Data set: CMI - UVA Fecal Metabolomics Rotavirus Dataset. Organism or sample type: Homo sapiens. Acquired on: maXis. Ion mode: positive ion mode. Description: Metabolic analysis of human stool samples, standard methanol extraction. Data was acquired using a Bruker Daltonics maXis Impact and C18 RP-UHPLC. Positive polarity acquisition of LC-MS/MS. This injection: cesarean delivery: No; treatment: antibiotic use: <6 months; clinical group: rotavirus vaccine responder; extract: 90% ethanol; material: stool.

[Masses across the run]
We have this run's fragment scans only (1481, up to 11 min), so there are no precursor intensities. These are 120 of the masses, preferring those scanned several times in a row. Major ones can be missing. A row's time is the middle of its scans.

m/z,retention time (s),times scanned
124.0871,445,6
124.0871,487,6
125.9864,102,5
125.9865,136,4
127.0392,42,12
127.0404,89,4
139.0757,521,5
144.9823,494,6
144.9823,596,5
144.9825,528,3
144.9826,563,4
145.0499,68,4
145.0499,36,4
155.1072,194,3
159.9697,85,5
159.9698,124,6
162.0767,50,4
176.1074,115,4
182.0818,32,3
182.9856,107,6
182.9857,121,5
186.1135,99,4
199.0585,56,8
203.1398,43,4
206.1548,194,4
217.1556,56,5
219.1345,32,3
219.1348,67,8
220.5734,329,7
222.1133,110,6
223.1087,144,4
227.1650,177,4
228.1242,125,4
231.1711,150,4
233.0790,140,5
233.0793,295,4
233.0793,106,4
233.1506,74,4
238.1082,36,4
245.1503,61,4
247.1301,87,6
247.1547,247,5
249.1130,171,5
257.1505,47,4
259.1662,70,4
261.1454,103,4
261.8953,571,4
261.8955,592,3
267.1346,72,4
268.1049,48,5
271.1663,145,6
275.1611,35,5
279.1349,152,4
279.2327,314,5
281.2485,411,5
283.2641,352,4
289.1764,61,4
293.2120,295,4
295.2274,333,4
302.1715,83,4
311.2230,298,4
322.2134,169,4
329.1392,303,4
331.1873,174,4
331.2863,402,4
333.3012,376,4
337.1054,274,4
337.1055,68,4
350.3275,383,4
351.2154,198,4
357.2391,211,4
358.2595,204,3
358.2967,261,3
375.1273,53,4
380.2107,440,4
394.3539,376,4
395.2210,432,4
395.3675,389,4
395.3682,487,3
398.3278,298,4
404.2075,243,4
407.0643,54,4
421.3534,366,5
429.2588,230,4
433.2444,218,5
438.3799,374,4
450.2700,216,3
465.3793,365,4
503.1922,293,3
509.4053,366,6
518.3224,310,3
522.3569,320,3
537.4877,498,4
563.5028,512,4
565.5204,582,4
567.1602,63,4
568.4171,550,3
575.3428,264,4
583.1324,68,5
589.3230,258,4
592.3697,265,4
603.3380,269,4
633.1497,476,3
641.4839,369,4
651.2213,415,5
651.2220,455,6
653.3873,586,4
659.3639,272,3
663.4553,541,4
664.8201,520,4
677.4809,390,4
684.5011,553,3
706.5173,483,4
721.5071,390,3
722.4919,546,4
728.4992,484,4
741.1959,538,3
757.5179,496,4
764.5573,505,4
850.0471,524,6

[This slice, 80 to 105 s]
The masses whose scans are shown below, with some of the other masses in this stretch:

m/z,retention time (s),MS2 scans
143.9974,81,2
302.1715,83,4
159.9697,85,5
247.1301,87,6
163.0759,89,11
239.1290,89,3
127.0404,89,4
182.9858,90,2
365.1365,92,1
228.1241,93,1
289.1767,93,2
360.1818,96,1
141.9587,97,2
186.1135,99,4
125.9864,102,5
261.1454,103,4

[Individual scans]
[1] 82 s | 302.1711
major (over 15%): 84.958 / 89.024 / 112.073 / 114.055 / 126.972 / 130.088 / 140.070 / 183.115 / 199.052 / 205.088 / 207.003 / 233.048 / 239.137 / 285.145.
Precursor loses NH3 to 285.145. Fragments with one fitting formula: 114.055 C5H8NO2+, 89.024 C3H5O3+. Formula: undetermined. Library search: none.

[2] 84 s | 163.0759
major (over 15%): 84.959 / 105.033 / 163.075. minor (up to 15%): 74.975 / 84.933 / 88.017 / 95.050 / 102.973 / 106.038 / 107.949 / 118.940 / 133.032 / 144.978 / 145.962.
Composition C10H11O2+; not identified further.

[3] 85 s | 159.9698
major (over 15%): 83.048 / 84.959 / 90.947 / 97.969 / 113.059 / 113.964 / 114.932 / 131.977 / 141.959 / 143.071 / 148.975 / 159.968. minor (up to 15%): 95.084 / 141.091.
Precursor loses H2O to 141.959, CH2O2 to 113.964. Formula: undetermined. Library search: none.

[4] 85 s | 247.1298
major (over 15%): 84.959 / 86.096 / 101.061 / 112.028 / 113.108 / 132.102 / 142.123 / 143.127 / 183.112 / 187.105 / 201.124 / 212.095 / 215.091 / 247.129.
Tentatively aspartylleucine, CC(C)CC(NC(=O)C(N)CC(=O)O)C(=O)O or a related isomer (C10H18N2O5, [M+H]+).

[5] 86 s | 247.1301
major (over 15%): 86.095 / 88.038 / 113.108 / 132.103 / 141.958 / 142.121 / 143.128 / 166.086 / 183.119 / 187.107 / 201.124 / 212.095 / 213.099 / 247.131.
[M+H]+ of C10H18N2O5; probably aspartylleucine, CC(C)CC(NC(=O)C(N)CC(=O)O)C(=O)O or a near isomer.

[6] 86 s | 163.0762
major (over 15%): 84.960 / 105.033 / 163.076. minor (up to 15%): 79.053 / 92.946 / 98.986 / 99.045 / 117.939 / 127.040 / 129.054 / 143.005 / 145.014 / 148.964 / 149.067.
Composition C10H11O2+; not identified further.

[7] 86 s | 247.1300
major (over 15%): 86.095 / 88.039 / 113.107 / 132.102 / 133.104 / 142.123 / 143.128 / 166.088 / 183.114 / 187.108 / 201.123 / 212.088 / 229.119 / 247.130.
C10H19N2O5+; most likely C10H18N2O5 as [M+H]+. No structure assigned.

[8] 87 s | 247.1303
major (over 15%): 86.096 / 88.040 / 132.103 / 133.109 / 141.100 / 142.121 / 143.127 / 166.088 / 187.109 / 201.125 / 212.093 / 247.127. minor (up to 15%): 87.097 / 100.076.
C10H19N2O5+; most likely C10H18N2O5 as [M+H]+. No structure assigned.

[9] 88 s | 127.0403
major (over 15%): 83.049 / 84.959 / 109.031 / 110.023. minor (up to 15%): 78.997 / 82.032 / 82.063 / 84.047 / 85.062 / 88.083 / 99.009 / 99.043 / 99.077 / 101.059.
Precursor loses C2H4 to 99.009, CO2 to 83.049. Fragments with one fitting formula: 83.049 C5H7O+. Formula: undetermined. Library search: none.

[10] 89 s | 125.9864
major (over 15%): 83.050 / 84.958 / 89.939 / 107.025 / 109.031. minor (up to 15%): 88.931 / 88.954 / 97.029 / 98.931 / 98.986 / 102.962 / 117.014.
Reads as inorganic or metal-containing ion. This scan alone may not settle the call. Estimated probability 0.77.

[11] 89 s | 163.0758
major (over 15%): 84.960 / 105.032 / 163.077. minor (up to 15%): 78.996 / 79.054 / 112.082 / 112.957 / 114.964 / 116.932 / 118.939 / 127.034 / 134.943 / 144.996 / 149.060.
C10H11O2+; most likely C10H10O2 as [M+H]+. No structure assigned. Much of the strong signal is not assigned to this ion.

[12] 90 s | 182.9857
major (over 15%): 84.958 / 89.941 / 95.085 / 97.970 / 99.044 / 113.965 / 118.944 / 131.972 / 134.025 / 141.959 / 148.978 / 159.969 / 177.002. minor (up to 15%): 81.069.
Reads as inorganic or metal-containing ion. Estimated probability 0.65.

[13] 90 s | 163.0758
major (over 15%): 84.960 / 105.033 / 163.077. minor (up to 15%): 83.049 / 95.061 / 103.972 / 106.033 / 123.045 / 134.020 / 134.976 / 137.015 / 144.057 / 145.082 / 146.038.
Composition C10H11O2+; not identified further.

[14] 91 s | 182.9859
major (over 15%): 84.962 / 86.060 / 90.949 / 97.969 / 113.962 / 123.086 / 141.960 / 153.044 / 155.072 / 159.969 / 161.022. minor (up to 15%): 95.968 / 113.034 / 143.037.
Reads as inorganic or metal-containing ion. This scan alone may not settle the call. Estimated probability 0.78.

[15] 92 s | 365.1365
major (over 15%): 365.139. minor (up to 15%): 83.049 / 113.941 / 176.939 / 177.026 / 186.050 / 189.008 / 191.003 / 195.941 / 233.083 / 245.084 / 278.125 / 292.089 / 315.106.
Formula: undetermined. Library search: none.

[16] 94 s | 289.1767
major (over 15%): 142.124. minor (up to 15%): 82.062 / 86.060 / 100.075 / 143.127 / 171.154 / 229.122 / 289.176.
Fragments with one fitting formula: 142.124 C8H16NO+, 86.060 C4H8NO+. Formula candidates: C13H25N2O5+ 0.31. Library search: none.

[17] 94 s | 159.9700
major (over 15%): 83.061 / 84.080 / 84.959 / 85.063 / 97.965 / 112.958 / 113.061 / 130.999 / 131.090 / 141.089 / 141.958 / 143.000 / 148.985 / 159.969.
Tentative composition C4H2NO4S+. This scan alone may not settle the call. Much of the strong signal is not assigned to this ion.

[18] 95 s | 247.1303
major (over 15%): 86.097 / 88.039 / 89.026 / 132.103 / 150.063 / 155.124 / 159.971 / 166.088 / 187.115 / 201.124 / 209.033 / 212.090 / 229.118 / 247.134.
C10H19N2O5+; most likely C10H18N2O5 as [M+H]+. No structure assigned.

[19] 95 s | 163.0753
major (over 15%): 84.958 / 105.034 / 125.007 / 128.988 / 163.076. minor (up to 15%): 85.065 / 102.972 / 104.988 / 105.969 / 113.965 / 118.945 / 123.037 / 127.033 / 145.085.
Composition C10H11O2+; not identified further.

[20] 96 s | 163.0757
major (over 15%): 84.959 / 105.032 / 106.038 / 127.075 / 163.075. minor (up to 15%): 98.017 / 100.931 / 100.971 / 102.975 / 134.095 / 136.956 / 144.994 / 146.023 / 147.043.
Tentative composition C10H11O2+.

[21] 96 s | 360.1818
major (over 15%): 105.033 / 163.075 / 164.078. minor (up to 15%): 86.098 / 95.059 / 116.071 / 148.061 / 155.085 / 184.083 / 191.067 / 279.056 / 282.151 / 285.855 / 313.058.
Composition C20H26NO5+; not identified further. This scan alone may not settle the call. Estimated probability 0.97.
Peaks: 105.033 C7H5O+ | 116.071 C5H10NO2+ | 148.061 C5H10NO4+ | 155.085 C12H11+ | 163.075 C10H11O2+ | 282.151 C18H20NO2+

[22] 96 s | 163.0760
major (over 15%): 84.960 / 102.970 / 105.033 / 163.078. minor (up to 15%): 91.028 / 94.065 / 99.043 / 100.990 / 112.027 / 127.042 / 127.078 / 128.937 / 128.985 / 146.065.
Formula: undetermined. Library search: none.

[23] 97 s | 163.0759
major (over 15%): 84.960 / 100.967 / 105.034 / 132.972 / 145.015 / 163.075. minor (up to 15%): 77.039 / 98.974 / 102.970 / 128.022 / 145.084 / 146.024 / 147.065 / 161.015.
C10H11O2+; most likely C10H10O2 as [M+H]+. No structure assigned. Much of the strong signal is not assigned to this ion.

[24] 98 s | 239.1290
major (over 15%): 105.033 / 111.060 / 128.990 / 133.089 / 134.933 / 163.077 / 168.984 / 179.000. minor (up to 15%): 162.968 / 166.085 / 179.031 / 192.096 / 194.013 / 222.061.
Composition C13H19O4+; not identified further. This scan alone may not settle the call. Much of the strong signal is not assigned to this ion.

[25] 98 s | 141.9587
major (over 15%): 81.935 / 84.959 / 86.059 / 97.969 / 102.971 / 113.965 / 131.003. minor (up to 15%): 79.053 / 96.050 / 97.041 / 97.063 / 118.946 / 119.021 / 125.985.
Precursor loses CO2 to 97.969. Formula: undetermined. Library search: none.

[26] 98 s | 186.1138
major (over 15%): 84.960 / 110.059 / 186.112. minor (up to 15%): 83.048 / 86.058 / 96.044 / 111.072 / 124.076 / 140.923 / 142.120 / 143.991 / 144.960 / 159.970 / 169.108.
Composition C9H16NO3+; not identified further. This scan alone may not settle the call.

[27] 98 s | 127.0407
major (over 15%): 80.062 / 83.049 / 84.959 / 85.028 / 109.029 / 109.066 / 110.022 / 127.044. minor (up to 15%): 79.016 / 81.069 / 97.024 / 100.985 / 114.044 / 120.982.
Reads as inorganic or metal-containing ion. This scan alone may not settle the call. Estimated probability 0.66.

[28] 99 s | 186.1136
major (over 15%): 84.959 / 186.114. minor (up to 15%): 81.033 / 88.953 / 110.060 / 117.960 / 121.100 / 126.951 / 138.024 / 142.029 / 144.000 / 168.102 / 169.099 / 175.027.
Tentative composition C9H16NO3+.

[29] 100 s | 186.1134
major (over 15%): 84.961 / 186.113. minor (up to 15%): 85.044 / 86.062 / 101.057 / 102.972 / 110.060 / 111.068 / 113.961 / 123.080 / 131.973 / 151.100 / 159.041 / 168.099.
C9H16NO3+; most likely C9H15NO3 as [M+H]+. No structure assigned.

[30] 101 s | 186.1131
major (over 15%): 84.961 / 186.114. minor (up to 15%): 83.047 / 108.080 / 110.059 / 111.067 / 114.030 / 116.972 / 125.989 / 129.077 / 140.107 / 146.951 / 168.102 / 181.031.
Precursor loses H2O to 168.102, CH2O2 to 140.107. Fragments with one fitting formula: 140.107 C8H14NO+. Formula: undetermined. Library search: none.

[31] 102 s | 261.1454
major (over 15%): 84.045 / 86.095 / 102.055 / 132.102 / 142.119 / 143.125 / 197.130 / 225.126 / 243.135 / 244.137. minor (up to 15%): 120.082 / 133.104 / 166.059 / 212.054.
C11H21N2O5+; most likely C11H20N2O5 as [M+H]+. No structure assigned. This scan alone may not settle the call. Estimated probability 0.74.
Peaks: 84.045 C4H6NO+ | 102.055 C4H8NO2+ | 120.082 C8H10N+ | 132.102 C6H14NO2+ | 243.135 C11H19N2O4+

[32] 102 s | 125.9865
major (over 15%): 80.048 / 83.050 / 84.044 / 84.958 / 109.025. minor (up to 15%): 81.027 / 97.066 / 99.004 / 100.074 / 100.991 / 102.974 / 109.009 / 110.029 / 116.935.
Reads as inorganic or metal-containing ion. This scan alone may not settle the call. Estimated probability 0.78.

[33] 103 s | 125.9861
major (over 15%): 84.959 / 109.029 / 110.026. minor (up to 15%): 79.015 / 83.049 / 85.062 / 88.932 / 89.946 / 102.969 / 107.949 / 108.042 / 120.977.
Reads as inorganic or metal-containing ion. Estimated probability 0.80.

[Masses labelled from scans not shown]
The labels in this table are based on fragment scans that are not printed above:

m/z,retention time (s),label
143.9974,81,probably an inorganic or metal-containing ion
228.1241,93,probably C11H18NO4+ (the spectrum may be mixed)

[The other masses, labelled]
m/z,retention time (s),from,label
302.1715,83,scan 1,unlabelled
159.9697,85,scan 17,tentatively C4H2NO4S+ (the spectrum may be mixed)
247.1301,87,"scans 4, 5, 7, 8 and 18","likely aspartylleucine or an isomer, C10H18N2O5 [M+H]+"
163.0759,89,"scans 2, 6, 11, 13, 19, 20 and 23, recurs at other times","probably C10H10O2 [M+H]+ (the spectrum may be mixed) (perhaps background, or a peak's tail)"
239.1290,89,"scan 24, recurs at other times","probably C13H19O4+ (the spectrum may be mixed) (perhaps background, or a peak's tail)"
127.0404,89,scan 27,probably an inorganic or metal-containing ion
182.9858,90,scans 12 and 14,probably an inorganic or metal-containing ion
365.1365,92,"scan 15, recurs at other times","unlabelled (perhaps background, or a peak's tail)"
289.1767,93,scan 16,unlabelled
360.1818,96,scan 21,probably C20H26NO5+
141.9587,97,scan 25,unlabelled
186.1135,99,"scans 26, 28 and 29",probably C9H15NO3 [M+H]+
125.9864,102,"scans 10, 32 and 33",probably an inorganic or metal-containing ion
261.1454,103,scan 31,probably C11H20N2O5 [M+H]+